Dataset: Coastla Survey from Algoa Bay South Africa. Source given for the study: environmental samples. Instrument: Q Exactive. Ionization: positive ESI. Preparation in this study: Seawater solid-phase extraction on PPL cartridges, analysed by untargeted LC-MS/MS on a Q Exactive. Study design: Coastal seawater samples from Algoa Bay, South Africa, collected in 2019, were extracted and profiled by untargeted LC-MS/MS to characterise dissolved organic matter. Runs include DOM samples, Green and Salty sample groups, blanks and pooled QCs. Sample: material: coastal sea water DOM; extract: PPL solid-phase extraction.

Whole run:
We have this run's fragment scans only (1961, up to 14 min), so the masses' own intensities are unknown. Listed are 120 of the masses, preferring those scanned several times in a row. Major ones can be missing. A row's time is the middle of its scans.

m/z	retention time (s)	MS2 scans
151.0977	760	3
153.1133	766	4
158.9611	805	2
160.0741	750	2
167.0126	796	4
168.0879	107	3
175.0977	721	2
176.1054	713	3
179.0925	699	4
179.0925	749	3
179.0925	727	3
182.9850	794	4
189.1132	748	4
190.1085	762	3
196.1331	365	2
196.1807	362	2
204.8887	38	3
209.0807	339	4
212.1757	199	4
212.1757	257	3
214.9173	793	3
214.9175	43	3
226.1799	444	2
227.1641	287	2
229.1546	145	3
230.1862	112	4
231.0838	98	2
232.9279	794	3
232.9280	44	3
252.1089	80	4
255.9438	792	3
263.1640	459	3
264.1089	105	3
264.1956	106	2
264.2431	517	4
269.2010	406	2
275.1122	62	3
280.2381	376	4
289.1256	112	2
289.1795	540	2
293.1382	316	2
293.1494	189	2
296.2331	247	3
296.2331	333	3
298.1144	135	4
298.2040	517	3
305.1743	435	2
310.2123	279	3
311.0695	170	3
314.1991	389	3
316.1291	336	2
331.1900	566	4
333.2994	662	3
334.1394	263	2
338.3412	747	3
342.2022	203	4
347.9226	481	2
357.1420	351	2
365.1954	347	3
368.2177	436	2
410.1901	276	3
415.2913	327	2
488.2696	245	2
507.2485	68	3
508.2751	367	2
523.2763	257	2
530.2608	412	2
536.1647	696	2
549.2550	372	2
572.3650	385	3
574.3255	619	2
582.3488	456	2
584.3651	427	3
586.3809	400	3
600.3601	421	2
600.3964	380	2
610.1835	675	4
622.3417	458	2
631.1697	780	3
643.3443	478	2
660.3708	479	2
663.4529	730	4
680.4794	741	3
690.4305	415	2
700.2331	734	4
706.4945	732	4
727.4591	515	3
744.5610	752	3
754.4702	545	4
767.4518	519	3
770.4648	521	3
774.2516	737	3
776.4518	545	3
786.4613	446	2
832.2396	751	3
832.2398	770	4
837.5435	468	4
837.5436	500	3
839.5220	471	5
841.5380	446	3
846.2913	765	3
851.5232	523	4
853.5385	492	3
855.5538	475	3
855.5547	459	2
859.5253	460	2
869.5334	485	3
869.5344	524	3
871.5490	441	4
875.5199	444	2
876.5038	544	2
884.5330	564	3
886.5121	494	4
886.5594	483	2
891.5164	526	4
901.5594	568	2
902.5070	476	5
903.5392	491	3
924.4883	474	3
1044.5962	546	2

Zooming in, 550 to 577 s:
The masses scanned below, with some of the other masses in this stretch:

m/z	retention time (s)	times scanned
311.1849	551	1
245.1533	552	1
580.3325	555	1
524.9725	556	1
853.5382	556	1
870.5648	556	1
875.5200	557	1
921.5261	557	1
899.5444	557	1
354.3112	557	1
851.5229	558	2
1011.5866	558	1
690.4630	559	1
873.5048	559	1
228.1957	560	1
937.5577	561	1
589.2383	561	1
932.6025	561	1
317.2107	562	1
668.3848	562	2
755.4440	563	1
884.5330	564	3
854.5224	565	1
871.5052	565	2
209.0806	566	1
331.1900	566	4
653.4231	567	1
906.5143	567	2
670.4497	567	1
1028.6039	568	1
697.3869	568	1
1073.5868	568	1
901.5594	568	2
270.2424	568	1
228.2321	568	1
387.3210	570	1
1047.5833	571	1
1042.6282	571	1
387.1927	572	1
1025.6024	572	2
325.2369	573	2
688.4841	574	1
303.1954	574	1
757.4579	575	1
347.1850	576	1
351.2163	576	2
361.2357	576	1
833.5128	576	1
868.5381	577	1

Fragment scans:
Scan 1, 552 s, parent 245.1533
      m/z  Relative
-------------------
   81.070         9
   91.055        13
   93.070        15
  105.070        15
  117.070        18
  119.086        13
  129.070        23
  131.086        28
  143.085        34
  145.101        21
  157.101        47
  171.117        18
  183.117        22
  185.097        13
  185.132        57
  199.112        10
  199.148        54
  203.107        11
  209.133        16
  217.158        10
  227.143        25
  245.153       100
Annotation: Ion formula C16H21O2+; adduct and structure open.
Peaks:
  81.070 = C6H9+
  91.055 = C7H7+
  93.070 = C7H9+
  105.070 = C8H9+
  117.070 = C9H9+
  119.086 = C9H11+
  129.070 = C10H9+
  131.086 = C10H11+
  143.085 = C11H11+
  145.101 = C11H13+
  157.101 = C12H13+ (C4H8O2 lost)
  171.117 = C13H15+ (C3H6O2 lost)
  183.117 = C14H15+ (C2H6O2 lost)
  185.097 = C13H13O+ (C3H8O lost)
  185.132 = C14H17+ (C2H4O2 lost)
  199.112 = C14H15O+ (C2H6O lost)
  199.148 = C15H19+ (CH2O2 lost)
  203.107 = C13H15O2+ (C3H6 lost)
  209.133 = C16H17+ (2 H2O lost)
  227.143 = C16H19O+ (H2O lost)
  245.153 = C16H21O2+ precursor

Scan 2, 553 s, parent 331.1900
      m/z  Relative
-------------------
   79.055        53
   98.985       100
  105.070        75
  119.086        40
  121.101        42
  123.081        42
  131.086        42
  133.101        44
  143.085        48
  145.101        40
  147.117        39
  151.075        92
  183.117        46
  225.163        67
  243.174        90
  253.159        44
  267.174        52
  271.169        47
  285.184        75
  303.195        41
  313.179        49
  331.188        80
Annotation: Precursor loses CO to 303.195, CH2O2 to 285.184, C2H4O2 to 271.169, CH2O2 + H2O to 267.174. Fragments with one fitting formula: 147.117 C11H15+, 145.101 C11H13+, 143.085 C11H11+, 133.101 C10H13+, 131.086 C10H11+, 123.081 C8H11O+, 121.101 C9H13+, 119.086 C9H11+, 105.070 C8H9+, 79.055 C6H7+. No confident formula. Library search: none.

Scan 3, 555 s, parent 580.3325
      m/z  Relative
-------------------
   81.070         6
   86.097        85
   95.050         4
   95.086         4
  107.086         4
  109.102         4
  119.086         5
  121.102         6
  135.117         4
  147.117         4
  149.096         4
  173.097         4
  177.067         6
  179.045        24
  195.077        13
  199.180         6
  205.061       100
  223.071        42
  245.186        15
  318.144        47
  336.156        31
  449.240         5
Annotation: Fragments with one fitting formula: 121.102 C9H13+, 86.097 C5H12N+, 81.070 C6H9+. Possible markers: 86.097 (leucine or isoleucine immonium). No confident formula. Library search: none.

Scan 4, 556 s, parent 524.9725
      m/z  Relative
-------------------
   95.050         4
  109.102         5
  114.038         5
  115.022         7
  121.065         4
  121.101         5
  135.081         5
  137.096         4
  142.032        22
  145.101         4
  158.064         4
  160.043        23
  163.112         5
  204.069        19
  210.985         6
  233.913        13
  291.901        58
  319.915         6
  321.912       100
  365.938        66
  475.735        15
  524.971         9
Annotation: Fragments with one fitting formula: 163.112 C11H15O+, 135.081 C9H11O+, 121.101 C9H13+. No confident formula. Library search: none.

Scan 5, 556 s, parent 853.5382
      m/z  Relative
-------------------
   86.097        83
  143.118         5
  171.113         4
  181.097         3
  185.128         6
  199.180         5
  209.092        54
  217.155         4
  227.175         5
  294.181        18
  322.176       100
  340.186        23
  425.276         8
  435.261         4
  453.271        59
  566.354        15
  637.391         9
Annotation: Fragments with one fitting formula: 143.118 C7H15N2O+, 86.097 C5H12N+. Possible markers: 86.097 (leucine or isoleucine immonium). No confident formula. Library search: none.

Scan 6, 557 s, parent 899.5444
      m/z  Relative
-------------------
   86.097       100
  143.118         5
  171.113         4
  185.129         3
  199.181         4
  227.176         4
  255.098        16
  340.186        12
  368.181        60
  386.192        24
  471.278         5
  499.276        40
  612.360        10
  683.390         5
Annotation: Fragments with one fitting formula: 143.118 C7H15N2O+, 86.097 C5H12N+. Possible markers: 86.097 (leucine or isoleucine immonium). No confident formula. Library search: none.

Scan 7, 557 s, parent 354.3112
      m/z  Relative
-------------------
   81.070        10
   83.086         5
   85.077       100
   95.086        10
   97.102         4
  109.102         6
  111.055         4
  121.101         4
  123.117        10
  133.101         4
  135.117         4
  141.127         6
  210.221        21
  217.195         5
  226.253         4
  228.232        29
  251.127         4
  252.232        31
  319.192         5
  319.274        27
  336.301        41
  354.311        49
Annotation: C20H40N3O2+; most likely C20H39N3O2 as [M+H]+. No structure assigned.
Peaks:
  81.070 = C6H9+
  83.086 = C6H11+
  85.077 = C4H9N2+
  95.086 = C7H11+
  97.102 = C7H13+
  109.102 = C8H13+
  123.117 = C9H15+
  141.127 = C9H17O+
  210.221 = C14H28N+
  228.232 = C14H30NO+
  252.232 = C16H30NO+
  319.274 = C20H35N2O+ (H2O + NH3 lost)
  336.301 = C20H38N3O+ (H2O lost)
  354.311 = C20H40N3O2+ precursor

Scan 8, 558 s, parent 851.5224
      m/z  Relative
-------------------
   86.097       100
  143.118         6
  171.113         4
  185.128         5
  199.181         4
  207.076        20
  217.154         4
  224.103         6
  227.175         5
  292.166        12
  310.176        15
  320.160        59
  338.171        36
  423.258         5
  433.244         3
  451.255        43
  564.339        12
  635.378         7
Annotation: Fragments with one fitting formula: 143.118 C7H15N2O+, 86.097 C5H12N+. Possible markers: 86.097 (leucine or isoleucine immonium). No confident formula. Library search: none.

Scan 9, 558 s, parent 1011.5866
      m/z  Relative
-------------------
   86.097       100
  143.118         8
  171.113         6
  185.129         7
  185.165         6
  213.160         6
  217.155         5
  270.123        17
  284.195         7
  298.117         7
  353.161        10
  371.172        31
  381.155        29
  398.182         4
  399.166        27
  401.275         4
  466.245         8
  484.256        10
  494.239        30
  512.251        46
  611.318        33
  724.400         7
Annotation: Fragments with one fitting formula: 171.113 C8H15N2O2+, 86.097 C5H12N+. Possible markers: 86.097 (leucine or isoleucine immonium). No confident formula. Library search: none.

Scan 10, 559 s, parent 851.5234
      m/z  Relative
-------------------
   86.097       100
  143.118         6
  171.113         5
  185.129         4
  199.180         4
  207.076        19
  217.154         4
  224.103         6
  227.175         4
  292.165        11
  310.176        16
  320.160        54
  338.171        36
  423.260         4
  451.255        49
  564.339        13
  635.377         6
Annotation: Fragments with one fitting formula: 143.118 C7H15N2O+, 86.097 C5H12N+. Possible markers: 86.097 (leucine or isoleucine immonium). No confident formula. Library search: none.

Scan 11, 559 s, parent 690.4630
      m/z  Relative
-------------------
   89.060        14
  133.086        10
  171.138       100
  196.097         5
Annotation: Likely CCCCCCCC(=O)OCCOCCOCCOCCOCCOCCOCCOCCOCCOCCOCCOCCO (C32H64O14, [M+NH4]+).
Ranked candidates for C32H64O14 [M+NH4]+:
  75% CCCCCCCC(=O)OCCOCCOCCOCCOCCOCCOCCOCCOCCOCCOCCOCCO
  25% not listed
Peaks:
  89.060 = C4H9O2+ from *CCOCCO
  133.086 = C6H13O3+ from *CCOCCOCCO
  171.138 = C10H19O2+ from *CCOC(=O)CCCCCCC
  196.097 = C10H14NO3+

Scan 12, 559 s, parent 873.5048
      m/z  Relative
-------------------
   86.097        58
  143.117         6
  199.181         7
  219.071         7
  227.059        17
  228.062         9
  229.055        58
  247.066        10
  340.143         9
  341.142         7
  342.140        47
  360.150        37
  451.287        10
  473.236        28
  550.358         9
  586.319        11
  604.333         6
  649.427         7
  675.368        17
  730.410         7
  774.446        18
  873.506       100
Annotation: Fragments with one fitting formula: 86.097 C5H12N+. Possible markers: 86.097 (leucine or isoleucine immonium). No confident formula. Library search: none.

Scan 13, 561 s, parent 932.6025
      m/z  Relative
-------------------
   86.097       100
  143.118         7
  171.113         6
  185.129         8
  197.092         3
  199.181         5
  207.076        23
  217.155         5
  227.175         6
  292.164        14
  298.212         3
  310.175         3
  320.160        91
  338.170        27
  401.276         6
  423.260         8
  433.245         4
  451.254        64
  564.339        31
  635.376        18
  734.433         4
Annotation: Fragments with one fitting formula: 143.118 C7H15N2O+, 86.097 C5H12N+. Possible markers: 86.097 (leucine or isoleucine immonium). No confident formula. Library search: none.

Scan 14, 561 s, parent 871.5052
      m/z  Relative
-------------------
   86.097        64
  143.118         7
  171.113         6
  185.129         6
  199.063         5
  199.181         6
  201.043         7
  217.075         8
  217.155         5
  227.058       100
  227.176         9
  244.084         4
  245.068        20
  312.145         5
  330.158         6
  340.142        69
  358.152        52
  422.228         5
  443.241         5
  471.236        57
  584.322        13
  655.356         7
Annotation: Fragments with one fitting formula: 171.113 C8H15N2O2+, 143.118 C7H15N2O+, 86.097 C5H12N+. Possible markers: 86.097 (leucine or isoleucine immonium). No confident formula. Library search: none.

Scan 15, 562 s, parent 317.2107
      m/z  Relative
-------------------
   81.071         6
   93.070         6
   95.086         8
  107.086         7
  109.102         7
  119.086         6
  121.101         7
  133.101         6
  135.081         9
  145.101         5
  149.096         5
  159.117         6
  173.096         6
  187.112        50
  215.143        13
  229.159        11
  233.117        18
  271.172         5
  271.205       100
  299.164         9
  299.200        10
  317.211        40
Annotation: Ion formula C20H29O3+; adduct and structure open.
Peaks:
  81.071 = C6H9+
  93.070 = C7H9+
  95.086 = C7H11+
  107.086 = C8H11+
  109.102 = C8H13+
  119.086 = C9H11+
  121.101 = C9H13+
  133.101 = C10H13+
  135.081 = C9H11O+
  145.101 = C11H13+
  149.096 = C10H13O+
  159.117 = C12H15+
  173.096 = C12H13O+
  187.112 = C13H15O+
  215.143 = C15H19O+
  229.159 = C16H21O+ (C4H8O2 lost)
  233.117 = C14H17O3+ (C6H12 lost)
  271.205 = C19H27O+ (CH2O2 lost)
  299.200 = C20H27O2+ (H2O lost)
  317.211 = C20H29O3+ precursor

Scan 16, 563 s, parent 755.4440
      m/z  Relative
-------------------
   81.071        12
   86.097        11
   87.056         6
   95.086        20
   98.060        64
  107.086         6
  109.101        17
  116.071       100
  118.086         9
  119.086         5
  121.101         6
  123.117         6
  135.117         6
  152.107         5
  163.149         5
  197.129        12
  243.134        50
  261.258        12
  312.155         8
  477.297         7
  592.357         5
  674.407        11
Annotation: Fragments with one fitting formula: 163.149 C12H19+, 135.117 C10H15+, 123.117 C9H15+, 121.101 C9H13+, 118.086 C5H12NO2+, 116.071 C5H10NO2+, 109.101 C8H13+, 107.086 C8H11+, 98.060 C5H8NO+, 95.086 C7H11+, 87.056 C3H7N2O+, 86.097 C5H12N+. No confident formula. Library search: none.

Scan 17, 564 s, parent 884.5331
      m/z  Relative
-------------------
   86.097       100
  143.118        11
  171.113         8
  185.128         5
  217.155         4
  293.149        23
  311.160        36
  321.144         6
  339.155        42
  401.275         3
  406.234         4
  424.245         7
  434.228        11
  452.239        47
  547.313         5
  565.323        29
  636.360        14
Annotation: Fragments with one fitting formula: 143.118 C7H15N2O+, 86.097 C5H12N+. Possible markers: 86.097 (leucine or isoleucine immonium). No confident formula. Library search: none.

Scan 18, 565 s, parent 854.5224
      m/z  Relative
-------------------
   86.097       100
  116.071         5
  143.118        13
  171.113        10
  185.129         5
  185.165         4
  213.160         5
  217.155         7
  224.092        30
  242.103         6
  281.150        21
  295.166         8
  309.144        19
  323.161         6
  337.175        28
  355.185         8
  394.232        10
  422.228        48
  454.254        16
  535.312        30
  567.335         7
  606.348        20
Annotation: Fragments with one fitting formula: 171.113 C8H15N2O2+, 143.118 C7H15N2O+, 86.097 C5H12N+. Possible markers: 86.097 (leucine or isoleucine immonium). No confident formula. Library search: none.

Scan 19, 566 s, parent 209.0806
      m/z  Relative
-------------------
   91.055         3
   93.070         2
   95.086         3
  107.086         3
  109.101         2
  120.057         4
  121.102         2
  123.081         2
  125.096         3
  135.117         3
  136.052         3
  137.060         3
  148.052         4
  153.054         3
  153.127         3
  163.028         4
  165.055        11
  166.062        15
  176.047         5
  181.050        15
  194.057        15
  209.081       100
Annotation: Ion formula C11H13O4+; adduct and structure open.
Peaks:
  91.055 = C7H7+
  93.070 = C7H9+
  95.086 = C7H11+
  107.086 = C8H11+
  109.101 = C8H13+ (C3O4 lost)
  120.057 = C8H8O+•
  121.102 = C9H13+ (C2O4 lost)
  123.081 = C8H11O+ (C3H2O3 lost)
  125.096 = C8H13O+ (C3O3 lost)
  136.052 = C8H8O2+•
  137.060 = C8H9O2+ (C3H4O2 lost)
  148.052 = C9H8O2+•
  153.054 = C8H9O3+ (C3H4O lost)
  165.055 = C9H9O3+ (C2H4O lost)
  166.062 = C9H10O3+•
  176.047 = C10H8O3+•
  181.050 = C9H9O4+ (C2H4 lost)
  194.057 = C10H10O4+•
  209.081 = C11H13O4+ precursor

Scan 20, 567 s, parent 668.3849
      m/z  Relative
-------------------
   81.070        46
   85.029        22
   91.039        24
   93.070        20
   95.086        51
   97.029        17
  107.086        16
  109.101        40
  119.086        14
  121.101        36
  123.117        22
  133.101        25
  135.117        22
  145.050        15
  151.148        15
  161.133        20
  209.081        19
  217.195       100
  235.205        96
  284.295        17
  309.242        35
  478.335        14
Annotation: Best ion formula, uncertain: C31H58NO14+.
Peaks:
  81.070 = C6H9+
  85.029 = C4H5O2+
  91.039 = C3H7O3+
  93.070 = C7H9+
  95.086 = C7H11+
  97.029 = C5H5O2+
  107.086 = C8H11+
  109.101 = C8H13+
  119.086 = C9H11+
  121.101 = C9H13+
  123.117 = C9H15+
  133.101 = C10H13+
  135.117 = C10H15+
  145.050 = C6H9O4+
  151.148 = C11H19+
  161.133 = C12H17+
  209.081 = C11H13O4+
  217.195 = C16H25+
  235.205 = C16H27O+
  284.295 = C18H38NO+
  309.242 = C19H33O3+

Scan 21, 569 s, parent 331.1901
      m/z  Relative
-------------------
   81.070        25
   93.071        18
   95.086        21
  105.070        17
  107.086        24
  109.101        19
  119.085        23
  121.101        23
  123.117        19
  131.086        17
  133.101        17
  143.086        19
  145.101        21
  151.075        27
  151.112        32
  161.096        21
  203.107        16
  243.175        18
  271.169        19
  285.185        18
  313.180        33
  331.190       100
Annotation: Ion formula C20H27O4+; adduct and structure open.
Peaks:
  81.070 = C6H9+
  93.071 = C7H9+
  95.086 = C7H11+
  105.070 = C8H9+
  107.086 = C8H11+
  109.101 = C8H13+
  119.085 = C9H11+
  121.101 = C9H13+
  123.117 = C9H15+
  131.086 = C10H11+
  133.101 = C10H13+
  143.086 = C11H11+
  145.101 = C11H13+
  151.075 = C9H11O2+
  151.112 = C10H15O+
  161.096 = C11H13O+
  203.107 = C13H15O2+
  243.175 = C17H23O+ (C3H4O3 lost)
  271.169 = C18H23O2+ (C2H4O2 lost)
  285.185 = C19H25O2+ (CH2O2 lost)
  313.180 = C20H25O3+ (H2O lost)
  331.190 = C20H27O4+ precursor

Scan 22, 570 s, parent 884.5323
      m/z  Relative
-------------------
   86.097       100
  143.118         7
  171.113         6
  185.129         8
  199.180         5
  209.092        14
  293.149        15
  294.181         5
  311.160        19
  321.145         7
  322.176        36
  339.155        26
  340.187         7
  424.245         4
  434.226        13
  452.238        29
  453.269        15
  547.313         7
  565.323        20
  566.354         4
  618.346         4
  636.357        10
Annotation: Fragments with one fitting formula: 171.113 C8H15N2O2+, 143.118 C7H15N2O+, 86.097 C5H12N+. Possible markers: 86.097 (leucine or isoleucine immonium). No confident formula. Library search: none.

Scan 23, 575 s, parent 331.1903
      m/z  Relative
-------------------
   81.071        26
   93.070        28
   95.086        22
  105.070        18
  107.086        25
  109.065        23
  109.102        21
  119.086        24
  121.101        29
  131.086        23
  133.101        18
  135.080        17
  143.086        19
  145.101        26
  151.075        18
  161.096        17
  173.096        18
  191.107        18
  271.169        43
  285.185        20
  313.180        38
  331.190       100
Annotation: Ion formula C20H27O4+; adduct and structure open.
Peaks:
  81.071 = C6H9+
  93.070 = C7H9+
  95.086 = C7H11+
  105.070 = C8H9+
  107.086 = C8H11+
  109.065 = C7H9O+
  109.102 = C8H13+
  119.086 = C9H11+
  121.101 = C9H13+
  131.086 = C10H11+
  133.101 = C10H13+
  135.080 = C9H11O+
  143.086 = C11H11+
  145.101 = C11H13+
  151.075 = C9H11O2+
  161.096 = C11H13O+
  173.096 = C12H13O+
  191.107 = C12H15O2+
  271.169 = C18H23O2+ (C2H4O2 lost)
  285.185 = C19H25O2+ (CH2O2 lost)
  313.180 = C20H25O3+ (H2O lost)
  331.190 = C20H27O4+ precursor

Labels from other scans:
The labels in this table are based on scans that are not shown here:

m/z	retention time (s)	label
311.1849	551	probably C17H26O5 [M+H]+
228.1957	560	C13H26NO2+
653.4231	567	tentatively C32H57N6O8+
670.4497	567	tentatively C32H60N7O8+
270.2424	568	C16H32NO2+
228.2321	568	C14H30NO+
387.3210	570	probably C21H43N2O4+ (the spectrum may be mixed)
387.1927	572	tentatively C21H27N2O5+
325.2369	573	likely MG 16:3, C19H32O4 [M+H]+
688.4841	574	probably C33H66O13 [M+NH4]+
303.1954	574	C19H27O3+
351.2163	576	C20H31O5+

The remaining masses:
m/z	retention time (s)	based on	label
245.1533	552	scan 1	C16H21O2+
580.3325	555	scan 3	unknown
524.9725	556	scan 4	unknown
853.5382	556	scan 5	unknown
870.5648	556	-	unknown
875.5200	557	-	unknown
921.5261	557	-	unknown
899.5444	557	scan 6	unknown
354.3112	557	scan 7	probably C20H39N3O2 [M+H]+
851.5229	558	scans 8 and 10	unknown
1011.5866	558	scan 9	unknown
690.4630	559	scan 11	likely CCCCCCCC(=O)OCCOCCOCCOCCOCCOCCOCCOCCOCCOCCOCCOCCO, C32H64O14 [M+NH4]+, usually a lab contaminant
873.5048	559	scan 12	unknown
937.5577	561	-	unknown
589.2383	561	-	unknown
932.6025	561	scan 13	unknown
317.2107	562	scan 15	C20H29O3+
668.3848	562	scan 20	tentatively C31H58NO14+
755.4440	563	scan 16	unknown
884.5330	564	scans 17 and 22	unknown
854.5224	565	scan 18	unknown
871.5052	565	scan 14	unknown
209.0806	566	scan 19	C11H13O4+
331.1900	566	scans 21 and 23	C20H27O4+
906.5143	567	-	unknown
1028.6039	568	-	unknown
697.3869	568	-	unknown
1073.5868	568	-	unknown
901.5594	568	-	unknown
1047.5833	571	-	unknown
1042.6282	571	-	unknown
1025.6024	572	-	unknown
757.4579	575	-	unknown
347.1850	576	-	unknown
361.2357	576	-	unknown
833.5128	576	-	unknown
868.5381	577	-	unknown